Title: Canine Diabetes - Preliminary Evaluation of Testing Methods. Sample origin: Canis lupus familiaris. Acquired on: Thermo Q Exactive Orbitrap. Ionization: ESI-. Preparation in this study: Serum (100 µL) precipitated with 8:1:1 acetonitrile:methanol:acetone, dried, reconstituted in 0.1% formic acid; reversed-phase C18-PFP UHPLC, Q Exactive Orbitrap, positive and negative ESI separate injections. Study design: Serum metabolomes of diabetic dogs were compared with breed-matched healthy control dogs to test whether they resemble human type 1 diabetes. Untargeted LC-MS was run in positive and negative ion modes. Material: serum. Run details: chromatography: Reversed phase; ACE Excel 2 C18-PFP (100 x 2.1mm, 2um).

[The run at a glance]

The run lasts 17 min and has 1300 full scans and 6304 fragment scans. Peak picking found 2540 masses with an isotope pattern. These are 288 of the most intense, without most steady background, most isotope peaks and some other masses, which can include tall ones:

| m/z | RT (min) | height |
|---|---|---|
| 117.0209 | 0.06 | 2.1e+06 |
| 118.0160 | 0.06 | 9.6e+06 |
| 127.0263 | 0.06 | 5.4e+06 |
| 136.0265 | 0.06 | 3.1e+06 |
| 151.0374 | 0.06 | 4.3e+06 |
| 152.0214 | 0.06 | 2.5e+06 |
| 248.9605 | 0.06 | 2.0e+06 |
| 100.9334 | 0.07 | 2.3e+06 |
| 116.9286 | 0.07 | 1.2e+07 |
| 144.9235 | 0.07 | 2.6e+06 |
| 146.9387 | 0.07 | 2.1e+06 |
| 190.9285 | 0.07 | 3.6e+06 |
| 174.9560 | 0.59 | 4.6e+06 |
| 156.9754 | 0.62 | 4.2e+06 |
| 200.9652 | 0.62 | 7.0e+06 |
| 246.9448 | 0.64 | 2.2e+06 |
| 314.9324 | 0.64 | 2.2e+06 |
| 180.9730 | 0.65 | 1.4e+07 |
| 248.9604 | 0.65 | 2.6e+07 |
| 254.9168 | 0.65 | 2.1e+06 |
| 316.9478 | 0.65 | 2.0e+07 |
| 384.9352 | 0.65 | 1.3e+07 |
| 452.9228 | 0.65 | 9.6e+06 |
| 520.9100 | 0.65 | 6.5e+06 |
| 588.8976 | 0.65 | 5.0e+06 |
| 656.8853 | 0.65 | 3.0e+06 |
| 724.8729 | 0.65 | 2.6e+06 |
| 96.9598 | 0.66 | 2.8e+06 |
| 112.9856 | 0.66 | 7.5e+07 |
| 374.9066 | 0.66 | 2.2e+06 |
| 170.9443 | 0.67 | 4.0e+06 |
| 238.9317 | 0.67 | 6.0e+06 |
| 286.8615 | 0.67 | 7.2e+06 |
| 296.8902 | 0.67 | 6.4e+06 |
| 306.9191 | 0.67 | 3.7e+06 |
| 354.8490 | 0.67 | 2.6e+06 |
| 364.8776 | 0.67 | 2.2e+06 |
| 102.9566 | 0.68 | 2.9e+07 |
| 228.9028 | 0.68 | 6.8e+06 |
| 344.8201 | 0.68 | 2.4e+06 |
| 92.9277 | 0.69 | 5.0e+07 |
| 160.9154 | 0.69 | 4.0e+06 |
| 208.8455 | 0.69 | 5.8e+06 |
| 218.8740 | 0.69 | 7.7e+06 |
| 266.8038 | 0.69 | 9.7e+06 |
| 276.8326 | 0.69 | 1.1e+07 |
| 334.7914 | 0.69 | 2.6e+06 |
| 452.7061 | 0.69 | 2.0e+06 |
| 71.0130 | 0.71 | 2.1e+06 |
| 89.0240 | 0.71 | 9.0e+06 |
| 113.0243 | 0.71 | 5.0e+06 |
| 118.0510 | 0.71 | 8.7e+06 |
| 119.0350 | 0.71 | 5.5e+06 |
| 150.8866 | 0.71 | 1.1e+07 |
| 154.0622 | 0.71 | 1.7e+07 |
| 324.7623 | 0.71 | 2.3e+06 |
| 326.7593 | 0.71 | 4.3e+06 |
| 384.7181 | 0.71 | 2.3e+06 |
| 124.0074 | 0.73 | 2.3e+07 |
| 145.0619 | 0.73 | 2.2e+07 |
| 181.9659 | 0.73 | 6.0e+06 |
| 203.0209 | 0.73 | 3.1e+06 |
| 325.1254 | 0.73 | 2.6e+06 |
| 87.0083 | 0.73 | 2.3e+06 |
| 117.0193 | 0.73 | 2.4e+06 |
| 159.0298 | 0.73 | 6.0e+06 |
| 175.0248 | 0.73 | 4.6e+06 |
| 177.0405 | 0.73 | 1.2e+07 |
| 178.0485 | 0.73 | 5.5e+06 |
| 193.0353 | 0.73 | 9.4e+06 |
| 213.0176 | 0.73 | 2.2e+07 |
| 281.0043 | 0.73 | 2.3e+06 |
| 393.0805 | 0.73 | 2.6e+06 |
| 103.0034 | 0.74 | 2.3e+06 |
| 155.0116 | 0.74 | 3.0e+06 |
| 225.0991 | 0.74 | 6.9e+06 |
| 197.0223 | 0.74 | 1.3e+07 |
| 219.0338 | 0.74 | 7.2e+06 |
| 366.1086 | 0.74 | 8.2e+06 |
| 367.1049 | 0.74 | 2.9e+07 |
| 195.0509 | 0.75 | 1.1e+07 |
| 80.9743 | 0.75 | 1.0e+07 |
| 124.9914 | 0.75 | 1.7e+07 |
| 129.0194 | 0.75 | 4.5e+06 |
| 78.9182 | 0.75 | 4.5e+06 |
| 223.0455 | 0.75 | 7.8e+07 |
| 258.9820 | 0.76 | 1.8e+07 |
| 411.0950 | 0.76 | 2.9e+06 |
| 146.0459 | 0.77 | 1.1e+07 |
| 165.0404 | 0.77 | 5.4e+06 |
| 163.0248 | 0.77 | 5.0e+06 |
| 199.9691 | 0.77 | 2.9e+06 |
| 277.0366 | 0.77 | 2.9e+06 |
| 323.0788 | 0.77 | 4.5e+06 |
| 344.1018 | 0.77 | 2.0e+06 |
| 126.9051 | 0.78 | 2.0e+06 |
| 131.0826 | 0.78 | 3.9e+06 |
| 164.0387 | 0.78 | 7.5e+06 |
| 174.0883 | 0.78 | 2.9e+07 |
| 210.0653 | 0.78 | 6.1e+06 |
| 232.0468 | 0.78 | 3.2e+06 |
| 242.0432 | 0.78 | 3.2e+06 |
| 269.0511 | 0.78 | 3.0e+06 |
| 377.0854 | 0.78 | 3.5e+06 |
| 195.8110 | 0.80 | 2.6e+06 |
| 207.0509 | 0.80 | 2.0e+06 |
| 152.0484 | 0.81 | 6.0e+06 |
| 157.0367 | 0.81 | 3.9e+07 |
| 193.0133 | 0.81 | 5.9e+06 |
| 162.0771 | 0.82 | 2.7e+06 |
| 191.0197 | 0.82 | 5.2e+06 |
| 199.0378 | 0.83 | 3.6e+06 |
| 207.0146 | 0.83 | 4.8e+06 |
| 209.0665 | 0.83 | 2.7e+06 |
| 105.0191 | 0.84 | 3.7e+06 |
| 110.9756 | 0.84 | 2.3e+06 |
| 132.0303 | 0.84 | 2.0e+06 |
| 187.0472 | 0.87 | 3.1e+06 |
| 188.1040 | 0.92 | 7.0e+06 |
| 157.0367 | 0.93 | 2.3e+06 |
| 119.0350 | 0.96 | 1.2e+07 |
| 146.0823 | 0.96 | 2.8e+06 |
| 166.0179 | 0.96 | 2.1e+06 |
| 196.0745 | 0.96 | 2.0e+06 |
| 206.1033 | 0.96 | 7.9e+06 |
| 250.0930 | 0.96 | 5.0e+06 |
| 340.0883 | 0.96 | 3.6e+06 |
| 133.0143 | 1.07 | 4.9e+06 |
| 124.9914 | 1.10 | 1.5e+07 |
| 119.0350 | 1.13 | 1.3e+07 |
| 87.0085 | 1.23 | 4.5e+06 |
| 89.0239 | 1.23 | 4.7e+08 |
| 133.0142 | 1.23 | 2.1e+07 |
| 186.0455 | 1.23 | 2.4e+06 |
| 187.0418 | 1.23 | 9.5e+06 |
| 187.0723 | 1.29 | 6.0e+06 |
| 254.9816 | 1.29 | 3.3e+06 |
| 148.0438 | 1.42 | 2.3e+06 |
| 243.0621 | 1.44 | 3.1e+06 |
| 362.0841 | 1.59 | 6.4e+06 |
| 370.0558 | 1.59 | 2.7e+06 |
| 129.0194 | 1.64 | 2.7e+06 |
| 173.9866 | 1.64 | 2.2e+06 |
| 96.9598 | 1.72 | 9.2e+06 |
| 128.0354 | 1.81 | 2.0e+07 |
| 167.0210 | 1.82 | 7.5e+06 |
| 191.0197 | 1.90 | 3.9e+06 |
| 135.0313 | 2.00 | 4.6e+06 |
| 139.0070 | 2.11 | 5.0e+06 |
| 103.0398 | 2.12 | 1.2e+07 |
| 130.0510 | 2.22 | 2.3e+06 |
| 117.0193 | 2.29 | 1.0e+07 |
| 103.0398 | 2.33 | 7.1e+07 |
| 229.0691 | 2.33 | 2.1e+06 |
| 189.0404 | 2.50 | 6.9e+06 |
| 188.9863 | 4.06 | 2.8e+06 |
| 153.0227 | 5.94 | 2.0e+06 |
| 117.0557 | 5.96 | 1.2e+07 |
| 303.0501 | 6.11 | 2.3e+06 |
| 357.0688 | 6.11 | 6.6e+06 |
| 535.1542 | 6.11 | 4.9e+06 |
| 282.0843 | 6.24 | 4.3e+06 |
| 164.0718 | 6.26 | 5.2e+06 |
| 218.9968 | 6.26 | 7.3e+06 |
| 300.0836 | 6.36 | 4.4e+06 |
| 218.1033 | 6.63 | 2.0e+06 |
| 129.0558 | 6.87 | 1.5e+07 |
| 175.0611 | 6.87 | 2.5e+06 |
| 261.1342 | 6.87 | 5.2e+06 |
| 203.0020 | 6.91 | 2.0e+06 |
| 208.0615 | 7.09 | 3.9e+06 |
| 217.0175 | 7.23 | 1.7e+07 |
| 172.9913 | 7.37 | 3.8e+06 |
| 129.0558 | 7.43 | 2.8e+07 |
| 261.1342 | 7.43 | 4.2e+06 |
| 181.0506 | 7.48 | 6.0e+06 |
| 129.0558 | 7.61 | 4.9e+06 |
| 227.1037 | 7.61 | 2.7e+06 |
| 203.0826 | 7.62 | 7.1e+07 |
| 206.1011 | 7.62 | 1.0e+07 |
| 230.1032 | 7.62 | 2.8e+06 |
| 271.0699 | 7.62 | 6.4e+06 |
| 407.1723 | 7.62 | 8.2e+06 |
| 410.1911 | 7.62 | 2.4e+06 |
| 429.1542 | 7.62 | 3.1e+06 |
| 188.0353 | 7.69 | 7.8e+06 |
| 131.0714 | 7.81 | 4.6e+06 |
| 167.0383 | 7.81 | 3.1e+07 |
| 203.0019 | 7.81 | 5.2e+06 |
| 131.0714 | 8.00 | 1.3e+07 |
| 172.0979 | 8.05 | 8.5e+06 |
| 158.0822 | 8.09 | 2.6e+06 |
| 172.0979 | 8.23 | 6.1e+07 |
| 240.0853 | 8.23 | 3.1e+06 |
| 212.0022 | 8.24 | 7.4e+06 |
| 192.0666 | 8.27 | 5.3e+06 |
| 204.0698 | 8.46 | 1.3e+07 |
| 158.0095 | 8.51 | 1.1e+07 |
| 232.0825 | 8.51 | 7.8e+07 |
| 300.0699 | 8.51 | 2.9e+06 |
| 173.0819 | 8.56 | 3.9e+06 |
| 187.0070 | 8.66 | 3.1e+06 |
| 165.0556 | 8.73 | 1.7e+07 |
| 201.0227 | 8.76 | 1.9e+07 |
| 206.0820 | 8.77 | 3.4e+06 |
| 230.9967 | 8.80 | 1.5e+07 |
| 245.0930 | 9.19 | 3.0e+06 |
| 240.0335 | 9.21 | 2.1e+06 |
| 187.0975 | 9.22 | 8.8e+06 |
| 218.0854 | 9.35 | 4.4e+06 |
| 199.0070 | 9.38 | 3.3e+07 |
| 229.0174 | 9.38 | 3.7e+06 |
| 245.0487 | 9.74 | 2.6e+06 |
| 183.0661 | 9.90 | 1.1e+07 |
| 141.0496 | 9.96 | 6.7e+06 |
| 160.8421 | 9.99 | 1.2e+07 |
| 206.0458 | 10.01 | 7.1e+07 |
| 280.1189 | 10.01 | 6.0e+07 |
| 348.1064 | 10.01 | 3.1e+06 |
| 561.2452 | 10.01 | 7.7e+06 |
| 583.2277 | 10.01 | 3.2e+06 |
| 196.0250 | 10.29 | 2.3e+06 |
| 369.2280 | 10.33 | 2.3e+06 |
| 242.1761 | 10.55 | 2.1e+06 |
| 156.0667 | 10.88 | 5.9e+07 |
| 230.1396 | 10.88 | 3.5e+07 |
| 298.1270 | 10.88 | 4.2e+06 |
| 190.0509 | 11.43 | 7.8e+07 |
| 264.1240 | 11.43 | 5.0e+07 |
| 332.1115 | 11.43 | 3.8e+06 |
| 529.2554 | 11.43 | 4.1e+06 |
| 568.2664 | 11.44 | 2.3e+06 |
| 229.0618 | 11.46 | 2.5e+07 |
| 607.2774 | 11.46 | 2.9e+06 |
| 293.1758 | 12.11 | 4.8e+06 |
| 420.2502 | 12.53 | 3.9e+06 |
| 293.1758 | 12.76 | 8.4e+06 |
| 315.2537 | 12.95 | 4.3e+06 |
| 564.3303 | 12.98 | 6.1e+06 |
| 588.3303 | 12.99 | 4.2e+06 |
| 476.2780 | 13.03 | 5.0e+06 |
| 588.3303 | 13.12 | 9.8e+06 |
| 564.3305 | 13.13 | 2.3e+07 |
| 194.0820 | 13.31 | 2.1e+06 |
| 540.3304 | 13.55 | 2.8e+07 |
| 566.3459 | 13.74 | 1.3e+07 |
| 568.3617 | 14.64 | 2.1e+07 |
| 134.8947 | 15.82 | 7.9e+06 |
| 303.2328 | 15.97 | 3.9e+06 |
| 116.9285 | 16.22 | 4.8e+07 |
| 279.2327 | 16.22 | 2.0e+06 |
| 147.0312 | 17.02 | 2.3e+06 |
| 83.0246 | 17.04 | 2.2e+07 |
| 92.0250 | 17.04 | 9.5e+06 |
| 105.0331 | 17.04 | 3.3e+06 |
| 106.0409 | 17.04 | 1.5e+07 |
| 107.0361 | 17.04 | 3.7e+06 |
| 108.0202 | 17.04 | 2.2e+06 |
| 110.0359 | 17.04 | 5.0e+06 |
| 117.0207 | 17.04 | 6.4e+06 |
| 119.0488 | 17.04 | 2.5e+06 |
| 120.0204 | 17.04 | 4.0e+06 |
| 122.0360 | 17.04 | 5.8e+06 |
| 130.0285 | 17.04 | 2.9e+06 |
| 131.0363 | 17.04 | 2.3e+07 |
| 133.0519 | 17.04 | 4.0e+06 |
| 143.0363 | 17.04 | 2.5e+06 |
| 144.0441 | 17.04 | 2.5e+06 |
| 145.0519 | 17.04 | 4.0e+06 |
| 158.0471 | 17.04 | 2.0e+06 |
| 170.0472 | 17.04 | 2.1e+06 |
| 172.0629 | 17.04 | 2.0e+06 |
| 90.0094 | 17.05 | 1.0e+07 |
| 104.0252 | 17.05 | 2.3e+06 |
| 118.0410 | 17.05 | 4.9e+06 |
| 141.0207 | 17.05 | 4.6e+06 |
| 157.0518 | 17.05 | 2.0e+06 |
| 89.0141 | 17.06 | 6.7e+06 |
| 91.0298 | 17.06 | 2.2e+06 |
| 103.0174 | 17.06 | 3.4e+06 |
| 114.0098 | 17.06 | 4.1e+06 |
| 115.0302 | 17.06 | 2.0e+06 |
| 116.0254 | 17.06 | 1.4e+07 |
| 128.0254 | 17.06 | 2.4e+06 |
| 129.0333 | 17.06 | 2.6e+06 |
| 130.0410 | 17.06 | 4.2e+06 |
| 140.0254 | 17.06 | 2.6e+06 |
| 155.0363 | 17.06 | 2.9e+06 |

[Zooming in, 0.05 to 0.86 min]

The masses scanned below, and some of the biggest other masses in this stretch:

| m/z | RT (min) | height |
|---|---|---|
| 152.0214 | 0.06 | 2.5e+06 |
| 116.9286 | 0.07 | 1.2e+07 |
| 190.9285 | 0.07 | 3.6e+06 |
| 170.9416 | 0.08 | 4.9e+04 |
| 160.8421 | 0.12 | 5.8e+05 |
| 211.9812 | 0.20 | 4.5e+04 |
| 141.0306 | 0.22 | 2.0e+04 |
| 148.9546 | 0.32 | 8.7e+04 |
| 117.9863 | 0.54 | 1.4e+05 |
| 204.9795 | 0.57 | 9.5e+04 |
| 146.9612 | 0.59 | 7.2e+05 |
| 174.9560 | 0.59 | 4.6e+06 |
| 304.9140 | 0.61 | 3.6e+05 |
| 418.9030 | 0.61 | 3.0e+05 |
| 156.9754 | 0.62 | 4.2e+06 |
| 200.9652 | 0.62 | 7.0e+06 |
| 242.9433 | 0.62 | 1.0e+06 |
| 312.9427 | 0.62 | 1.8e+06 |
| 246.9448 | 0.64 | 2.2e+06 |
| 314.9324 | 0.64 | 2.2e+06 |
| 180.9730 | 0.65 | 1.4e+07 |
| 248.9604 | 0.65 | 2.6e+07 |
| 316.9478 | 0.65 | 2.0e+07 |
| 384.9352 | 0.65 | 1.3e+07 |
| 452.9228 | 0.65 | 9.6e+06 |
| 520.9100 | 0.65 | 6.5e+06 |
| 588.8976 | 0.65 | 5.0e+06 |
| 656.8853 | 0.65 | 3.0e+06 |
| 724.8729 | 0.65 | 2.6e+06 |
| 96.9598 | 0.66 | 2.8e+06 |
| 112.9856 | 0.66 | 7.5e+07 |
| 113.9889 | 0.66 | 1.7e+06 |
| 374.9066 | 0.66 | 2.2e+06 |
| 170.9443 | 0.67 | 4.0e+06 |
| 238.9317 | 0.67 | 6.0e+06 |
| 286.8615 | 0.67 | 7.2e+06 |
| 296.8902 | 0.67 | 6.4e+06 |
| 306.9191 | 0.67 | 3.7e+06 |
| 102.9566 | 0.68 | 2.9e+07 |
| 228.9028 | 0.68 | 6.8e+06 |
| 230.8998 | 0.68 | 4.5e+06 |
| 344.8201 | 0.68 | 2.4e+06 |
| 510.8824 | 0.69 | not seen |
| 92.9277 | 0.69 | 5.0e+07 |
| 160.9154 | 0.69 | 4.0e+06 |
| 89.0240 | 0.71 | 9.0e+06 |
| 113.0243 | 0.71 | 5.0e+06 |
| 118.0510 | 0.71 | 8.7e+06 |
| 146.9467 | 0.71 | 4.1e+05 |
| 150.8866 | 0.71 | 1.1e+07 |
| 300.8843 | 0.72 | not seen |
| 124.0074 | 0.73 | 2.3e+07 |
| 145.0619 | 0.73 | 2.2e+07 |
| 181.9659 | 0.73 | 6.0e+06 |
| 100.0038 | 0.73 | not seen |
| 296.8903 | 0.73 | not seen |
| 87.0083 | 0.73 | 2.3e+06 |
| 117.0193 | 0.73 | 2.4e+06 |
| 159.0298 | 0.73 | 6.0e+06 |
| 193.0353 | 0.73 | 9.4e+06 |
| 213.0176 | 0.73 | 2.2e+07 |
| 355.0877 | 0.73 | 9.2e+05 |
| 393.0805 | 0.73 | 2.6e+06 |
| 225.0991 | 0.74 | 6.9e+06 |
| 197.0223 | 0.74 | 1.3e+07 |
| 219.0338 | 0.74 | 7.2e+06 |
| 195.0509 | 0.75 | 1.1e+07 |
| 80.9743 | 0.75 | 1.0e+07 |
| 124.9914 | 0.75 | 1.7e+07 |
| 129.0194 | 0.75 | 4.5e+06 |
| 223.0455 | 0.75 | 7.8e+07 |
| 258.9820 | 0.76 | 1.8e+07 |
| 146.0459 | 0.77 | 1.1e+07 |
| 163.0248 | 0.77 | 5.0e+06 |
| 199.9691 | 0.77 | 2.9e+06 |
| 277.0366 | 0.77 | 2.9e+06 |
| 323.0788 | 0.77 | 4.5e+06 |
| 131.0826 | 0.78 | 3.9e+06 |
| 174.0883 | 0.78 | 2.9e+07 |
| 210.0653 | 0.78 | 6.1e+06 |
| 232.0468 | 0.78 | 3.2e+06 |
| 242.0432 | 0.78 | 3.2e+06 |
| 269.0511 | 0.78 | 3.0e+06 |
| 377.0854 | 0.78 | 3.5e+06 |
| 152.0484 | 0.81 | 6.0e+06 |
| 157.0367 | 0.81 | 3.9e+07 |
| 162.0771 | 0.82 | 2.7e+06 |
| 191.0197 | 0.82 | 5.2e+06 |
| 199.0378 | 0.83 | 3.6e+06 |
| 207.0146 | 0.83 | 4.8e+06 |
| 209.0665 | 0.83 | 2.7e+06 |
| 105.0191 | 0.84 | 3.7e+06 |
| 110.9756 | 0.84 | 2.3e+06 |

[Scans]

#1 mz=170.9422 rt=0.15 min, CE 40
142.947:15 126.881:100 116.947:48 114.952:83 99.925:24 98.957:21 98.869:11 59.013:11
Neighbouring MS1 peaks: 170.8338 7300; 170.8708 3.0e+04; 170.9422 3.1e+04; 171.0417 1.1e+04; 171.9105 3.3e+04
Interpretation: Reads as inorganic or metal-containing ion. The spectrum may be mixed.

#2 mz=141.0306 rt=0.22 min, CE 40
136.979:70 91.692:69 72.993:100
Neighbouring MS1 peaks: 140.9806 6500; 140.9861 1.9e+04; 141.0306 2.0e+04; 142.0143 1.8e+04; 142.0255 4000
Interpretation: Tentative composition C5H5N2O3-. Another ion of the same compound would help confirm this. Much of the strong signal is not assigned to this ion. The spectrum may be mixed.

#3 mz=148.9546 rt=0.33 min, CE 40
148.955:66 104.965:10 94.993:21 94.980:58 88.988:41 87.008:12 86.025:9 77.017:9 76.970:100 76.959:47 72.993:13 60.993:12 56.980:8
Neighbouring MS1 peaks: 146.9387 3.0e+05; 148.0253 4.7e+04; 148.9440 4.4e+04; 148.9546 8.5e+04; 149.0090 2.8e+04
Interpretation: Reads as inorganic or metal-containing ion.

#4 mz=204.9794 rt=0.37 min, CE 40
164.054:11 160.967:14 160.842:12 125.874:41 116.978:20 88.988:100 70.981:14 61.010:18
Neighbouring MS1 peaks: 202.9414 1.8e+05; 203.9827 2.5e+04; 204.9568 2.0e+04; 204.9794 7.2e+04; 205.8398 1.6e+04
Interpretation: Reads as inorganic or metal-containing ion.

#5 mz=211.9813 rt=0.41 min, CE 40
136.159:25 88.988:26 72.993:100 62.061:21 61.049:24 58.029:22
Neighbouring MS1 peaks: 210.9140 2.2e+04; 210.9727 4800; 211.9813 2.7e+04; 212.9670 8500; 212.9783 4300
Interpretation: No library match. Formula: undetermined.

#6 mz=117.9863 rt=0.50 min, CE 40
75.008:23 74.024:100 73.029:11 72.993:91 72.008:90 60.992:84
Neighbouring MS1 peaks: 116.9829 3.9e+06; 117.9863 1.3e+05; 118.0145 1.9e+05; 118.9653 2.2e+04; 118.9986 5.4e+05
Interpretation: The ion is C3HO5-. What was isolated is the M+1 isotope of that ion. The spectrum may be mixed.

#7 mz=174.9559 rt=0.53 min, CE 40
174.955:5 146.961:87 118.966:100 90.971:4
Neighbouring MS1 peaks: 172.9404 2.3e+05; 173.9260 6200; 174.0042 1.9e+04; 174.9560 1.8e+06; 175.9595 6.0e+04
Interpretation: Probably not a sample metabolite as such: calcium adduct ion, CaC3H3O6-.

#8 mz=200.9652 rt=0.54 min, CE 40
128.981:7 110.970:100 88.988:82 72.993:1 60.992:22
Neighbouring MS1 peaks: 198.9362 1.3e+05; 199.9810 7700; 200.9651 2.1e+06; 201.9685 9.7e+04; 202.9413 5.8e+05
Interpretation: Reads as inorganic or metal-containing ion.

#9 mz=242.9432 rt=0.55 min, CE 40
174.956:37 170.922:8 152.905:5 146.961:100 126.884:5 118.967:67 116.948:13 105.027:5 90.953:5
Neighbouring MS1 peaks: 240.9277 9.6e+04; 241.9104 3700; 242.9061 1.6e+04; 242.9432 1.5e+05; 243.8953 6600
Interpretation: Reads as inorganic or metal-containing ion.

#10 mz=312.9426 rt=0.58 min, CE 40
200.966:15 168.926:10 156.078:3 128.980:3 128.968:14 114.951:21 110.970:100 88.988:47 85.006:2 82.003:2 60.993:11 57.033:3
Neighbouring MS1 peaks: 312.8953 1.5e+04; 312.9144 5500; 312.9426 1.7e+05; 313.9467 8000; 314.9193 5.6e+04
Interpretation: Reads as inorganic or metal-containing ion.

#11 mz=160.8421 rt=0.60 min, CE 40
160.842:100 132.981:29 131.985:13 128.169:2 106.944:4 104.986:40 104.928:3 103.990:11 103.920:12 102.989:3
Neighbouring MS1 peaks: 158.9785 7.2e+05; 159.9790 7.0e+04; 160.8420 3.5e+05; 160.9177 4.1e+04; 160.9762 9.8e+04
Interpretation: Reads as inorganic or metal-containing ion.

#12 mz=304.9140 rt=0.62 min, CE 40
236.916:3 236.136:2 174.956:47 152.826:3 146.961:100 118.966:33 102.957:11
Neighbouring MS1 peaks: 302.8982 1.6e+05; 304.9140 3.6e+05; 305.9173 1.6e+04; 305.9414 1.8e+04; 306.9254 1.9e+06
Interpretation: Reads as inorganic or metal-containing ion.

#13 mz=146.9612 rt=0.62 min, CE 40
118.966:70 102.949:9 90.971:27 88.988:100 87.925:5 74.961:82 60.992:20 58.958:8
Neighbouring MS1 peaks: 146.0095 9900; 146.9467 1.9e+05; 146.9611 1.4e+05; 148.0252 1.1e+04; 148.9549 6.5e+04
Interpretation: Reads as inorganic or metal-containing ion. The spectrum may be mixed.

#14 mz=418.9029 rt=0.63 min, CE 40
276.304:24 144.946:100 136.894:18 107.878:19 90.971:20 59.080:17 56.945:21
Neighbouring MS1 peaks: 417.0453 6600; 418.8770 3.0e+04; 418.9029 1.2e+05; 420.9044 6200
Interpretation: Reads as inorganic or metal-containing ion.

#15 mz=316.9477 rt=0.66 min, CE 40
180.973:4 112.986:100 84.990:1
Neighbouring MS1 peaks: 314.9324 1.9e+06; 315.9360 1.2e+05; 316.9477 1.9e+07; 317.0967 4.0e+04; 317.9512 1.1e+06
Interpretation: Reads as inorganic or metal-containing ion.

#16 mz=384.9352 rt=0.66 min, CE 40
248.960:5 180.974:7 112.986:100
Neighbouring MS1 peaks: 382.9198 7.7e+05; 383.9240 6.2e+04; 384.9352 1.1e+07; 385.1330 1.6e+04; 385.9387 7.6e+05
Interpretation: Probably not a sample metabolite as such: salt cluster ion, C6O6F9Na2-.

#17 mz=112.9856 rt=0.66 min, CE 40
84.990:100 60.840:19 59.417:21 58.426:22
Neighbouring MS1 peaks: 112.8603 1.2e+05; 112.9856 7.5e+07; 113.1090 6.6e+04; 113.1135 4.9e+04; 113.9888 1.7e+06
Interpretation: Likely formula C2HF3O2 ([M-H]-, ion C2F3O2-). This scan alone may not settle the call.

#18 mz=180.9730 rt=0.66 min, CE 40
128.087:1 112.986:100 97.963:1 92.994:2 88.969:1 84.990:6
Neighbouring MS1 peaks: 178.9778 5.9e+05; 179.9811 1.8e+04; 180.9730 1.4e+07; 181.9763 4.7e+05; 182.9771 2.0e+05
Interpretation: Comes out with scan 17, and together they fit one molecule, C2HF3O2, as [M-H]- there and [M-H+HCOONa]- here. [M-H+HCOONa]- of C2HF3O2; best candidate, uncertain: Trifluoroacetic acid, O=C(O)C(F)(F)F. Another ion of the same compound would help confirm this.

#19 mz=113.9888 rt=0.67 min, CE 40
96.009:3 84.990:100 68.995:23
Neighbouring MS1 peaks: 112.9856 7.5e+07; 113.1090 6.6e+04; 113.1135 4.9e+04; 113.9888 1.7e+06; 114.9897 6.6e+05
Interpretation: Likely formula C2HF3O2 ([M-H]-, ion C2F3O2-). What was isolated is the M+1 isotope of that ion.

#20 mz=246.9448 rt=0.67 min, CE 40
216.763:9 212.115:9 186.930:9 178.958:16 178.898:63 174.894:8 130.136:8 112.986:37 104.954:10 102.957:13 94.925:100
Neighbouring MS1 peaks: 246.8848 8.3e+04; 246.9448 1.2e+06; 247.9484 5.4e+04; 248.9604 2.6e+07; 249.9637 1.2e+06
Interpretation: Reads as inorganic or metal-containing ion.

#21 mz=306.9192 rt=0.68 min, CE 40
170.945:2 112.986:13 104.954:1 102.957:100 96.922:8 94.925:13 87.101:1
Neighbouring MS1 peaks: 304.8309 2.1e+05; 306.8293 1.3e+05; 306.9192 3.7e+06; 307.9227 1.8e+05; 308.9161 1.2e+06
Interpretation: Reads as inorganic or metal-containing ion.

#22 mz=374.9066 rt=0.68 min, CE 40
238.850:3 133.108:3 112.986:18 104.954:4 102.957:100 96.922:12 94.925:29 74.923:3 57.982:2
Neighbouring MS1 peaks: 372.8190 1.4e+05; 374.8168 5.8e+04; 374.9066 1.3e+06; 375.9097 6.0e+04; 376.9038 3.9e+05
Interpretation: Reads as inorganic or metal-containing ion.

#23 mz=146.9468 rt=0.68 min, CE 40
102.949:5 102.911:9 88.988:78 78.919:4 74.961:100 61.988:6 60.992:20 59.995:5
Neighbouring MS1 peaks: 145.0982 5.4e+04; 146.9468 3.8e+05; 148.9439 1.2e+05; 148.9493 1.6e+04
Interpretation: Reads as inorganic or metal-containing ion. This scan alone may not settle the call.

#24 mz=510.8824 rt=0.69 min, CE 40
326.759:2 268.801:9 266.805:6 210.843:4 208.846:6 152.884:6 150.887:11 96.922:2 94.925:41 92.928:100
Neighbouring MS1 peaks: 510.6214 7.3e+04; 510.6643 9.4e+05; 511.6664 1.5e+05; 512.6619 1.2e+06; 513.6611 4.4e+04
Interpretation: Reads as inorganic or metal-containing ion.

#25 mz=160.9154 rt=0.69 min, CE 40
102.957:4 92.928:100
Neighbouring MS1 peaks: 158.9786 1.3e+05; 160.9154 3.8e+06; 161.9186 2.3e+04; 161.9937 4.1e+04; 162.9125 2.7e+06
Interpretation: Probably not a sample metabolite as such: salt cluster ion, CHO2Cl2Na2-.

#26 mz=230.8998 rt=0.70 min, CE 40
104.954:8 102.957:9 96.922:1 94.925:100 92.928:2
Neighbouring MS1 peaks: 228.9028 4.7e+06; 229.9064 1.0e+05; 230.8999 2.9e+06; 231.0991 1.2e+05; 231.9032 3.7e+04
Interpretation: Reads as inorganic or metal-containing ion.

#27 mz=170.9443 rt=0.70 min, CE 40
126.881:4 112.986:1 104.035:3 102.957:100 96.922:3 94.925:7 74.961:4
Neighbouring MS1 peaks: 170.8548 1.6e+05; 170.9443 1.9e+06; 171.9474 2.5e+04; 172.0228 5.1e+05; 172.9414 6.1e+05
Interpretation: Reads as inorganic or metal-containing ion.

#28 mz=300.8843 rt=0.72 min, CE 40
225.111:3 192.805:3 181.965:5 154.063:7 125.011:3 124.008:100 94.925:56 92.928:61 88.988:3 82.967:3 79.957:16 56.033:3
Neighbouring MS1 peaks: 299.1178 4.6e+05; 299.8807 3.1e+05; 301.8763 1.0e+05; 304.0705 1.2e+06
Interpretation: Reads as inorganic or metal-containing ion.

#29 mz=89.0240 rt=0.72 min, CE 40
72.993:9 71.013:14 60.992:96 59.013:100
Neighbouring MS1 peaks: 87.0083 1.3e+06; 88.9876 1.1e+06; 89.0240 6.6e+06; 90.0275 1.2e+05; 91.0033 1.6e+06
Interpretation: Peaks explained: 60.992 CHO3-, 59.013 C2H3O2-. Likely formula C3H6O3 ([M-H]-, ion C3H5O3-).
Structure candidates for C3H6O3 [M-H]-, most likely first: 3-hydroxypropionic acid, O=C(O)CCO, p=25%; Dihydroxyacetone, O=C(CO)CO, p=14%; oxetane-2,2-diol, OC1(O)CCO1, p=3%; other, p=58%

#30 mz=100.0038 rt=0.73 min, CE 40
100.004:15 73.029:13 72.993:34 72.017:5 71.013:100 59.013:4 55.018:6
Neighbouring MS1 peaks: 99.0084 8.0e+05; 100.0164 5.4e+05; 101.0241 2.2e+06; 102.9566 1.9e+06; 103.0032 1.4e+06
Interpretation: Tentative composition C3H2NO3-. This scan alone may not settle the call. Much of the strong signal is not assigned to this ion.

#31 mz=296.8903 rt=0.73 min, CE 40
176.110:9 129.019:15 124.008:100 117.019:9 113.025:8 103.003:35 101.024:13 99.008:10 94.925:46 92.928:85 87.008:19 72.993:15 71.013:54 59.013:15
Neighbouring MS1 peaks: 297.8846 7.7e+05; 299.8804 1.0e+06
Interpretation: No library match. Formula: undetermined.

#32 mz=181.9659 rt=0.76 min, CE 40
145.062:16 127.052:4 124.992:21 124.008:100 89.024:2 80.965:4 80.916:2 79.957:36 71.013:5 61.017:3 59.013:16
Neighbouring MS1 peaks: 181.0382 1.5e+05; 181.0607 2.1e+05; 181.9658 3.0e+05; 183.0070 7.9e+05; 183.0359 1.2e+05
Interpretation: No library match. Formula: undetermined.

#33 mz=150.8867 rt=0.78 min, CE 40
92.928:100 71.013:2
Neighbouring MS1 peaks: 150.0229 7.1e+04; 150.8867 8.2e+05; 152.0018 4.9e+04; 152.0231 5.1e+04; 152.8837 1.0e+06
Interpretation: Reads as inorganic or metal-containing ion. This scan alone may not settle the call.

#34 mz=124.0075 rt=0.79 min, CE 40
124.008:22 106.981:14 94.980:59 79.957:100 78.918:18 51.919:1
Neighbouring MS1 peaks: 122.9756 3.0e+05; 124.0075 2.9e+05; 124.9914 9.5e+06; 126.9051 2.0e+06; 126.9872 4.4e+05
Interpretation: Fragments: 106.981 C2H3O3S-, 94.980 CH3O3S-. [M-H]- of C2H7NO3S: Taurine, NCCS(=O)(=O)O. Class: Organic sulfonic acids and derivatives.
Structure candidates for C2H7NO3S [M-H]-, most likely first: Taurine, NCCS(=O)(=O)O, p=92%; other, p=8%

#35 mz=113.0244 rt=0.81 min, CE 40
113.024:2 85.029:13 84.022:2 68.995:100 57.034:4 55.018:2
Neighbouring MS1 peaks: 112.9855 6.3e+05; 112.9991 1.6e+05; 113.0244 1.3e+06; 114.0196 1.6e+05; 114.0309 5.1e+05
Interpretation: Likely formula C5H6O3 ([M-H]-, ion C5H5O3-). Much of the strong signal is not assigned to this ion.

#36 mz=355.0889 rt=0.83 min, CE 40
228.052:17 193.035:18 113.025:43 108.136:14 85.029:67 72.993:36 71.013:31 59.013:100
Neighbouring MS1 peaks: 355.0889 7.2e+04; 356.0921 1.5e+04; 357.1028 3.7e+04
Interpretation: Peaks explained: 193.035 C6H9O7-, 113.025 C5H5O3-, 85.029 C4H5O2-, 72.993 C2HO3-, 71.013 C3H3O2-, 59.013 C2H3O2-. Likely formula C12H20O12 ([M-H]-, ion C12H19O12-).

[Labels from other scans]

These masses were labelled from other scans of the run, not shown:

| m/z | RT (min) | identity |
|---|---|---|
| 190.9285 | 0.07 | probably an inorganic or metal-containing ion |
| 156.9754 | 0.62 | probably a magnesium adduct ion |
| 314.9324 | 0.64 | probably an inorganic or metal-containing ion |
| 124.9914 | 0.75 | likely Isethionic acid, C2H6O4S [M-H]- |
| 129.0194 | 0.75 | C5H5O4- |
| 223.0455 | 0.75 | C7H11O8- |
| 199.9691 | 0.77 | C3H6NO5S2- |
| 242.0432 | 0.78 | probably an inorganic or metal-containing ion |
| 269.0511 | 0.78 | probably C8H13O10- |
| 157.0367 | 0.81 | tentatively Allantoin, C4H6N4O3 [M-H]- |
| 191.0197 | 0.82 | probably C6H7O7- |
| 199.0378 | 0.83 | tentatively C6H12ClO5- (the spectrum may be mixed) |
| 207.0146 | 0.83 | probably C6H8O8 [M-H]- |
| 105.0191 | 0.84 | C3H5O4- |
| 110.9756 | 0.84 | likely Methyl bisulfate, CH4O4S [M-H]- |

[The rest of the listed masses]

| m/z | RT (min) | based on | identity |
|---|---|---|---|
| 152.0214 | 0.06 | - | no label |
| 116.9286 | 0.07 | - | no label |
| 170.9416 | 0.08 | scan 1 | probably an inorganic or metal-containing ion |
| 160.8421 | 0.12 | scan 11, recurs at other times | probably an inorganic or metal-containing ion (perhaps background, or a peak's tail) |
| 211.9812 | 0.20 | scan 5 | no label |
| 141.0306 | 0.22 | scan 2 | tentatively C5H5N2O3- (the spectrum may be mixed) |
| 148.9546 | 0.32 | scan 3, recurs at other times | probably an inorganic or metal-containing ion (perhaps background, or a peak's tail) |
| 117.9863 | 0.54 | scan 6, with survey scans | probably an isotope peak of 116.9829 |
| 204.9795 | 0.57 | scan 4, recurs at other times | probably an inorganic or metal-containing ion (perhaps background, or a peak's tail) |
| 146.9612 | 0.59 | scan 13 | probably an inorganic or metal-containing ion |
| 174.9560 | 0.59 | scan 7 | probably a calcium adduct ion |
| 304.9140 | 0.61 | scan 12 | probably an inorganic or metal-containing ion |
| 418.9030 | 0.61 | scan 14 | probably an inorganic or metal-containing ion |
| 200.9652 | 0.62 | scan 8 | probably an inorganic or metal-containing ion |
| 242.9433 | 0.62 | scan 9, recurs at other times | probably an inorganic or metal-containing ion (perhaps background, or a peak's tail) |
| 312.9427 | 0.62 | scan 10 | probably an inorganic or metal-containing ion |
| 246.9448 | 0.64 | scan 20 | probably an inorganic or metal-containing ion |
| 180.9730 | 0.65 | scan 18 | tentatively Trifluoroacetic acid, C2HF3O2 [M-H+HCOONa]-, usually a lab contaminant |
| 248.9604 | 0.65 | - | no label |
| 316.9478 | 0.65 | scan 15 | probably an inorganic or metal-containing ion |
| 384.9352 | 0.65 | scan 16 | probably a salt cluster ion |
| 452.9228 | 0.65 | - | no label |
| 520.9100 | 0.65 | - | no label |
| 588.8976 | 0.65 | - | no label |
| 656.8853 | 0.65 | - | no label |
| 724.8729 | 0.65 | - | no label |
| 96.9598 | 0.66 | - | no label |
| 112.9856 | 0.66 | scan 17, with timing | probably [M-H]- of the molecule that gives 180.9730 (tentatively Trifluoroacetic acid), usually a lab contaminant |
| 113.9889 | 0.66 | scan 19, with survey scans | probably an isotope peak of 112.9856 |
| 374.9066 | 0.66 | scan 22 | probably an inorganic or metal-containing ion |
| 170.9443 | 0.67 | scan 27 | probably an inorganic or metal-containing ion |
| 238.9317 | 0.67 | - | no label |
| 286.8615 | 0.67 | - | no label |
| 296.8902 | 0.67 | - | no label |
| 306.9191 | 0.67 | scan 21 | probably an inorganic or metal-containing ion |
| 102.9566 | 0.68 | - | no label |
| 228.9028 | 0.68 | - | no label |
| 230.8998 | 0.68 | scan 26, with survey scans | probably an isotope peak of 228.9028 |
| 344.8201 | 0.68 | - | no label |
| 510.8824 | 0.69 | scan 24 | probably an inorganic or metal-containing ion (not in the survey scan, so doubtful) |
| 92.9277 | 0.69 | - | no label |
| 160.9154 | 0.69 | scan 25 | probably a salt cluster ion |
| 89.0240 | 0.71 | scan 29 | probably C3H6O3 [M-H]- |
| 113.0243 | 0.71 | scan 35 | probably C5H6O3 [M-H]- (the spectrum may be mixed) |
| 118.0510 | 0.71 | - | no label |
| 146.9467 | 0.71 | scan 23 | probably an inorganic or metal-containing ion |
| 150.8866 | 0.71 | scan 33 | probably an inorganic or metal-containing ion |
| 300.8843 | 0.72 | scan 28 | probably an inorganic or metal-containing ion (not in the survey scan, so doubtful) |
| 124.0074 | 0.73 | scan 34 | Taurine, C2H7NO3S [M-H]- |
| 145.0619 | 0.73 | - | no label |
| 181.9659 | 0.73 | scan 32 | no label |
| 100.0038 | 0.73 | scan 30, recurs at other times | tentatively C3H2NO3- (the spectrum may be mixed) (not in the survey scan, so doubtful) (perhaps background, or a peak's tail) |
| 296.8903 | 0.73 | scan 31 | no label |
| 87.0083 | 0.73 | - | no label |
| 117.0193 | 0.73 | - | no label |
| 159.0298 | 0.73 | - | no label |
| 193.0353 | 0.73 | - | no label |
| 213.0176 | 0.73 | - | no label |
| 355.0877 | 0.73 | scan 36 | probably C12H20O12 [M-H]- |
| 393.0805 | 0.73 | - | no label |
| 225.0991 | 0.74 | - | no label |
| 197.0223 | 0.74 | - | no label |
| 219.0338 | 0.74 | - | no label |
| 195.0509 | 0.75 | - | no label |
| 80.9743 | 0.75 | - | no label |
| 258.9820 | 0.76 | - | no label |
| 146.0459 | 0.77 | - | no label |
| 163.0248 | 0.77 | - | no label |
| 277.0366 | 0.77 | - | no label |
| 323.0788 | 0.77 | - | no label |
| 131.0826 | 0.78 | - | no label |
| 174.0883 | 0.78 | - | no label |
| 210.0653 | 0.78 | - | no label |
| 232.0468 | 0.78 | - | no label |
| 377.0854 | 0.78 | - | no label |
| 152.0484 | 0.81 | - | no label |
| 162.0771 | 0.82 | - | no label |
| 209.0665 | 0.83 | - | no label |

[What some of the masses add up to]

- At 0.65 min, 2 masses probably come from one molecule, tentatively Trifluoroacetic acid (C2HF3O2), usually a lab contaminant: 180.9730 [M-H+HCOONa]- and 112.9856 [M-H]-.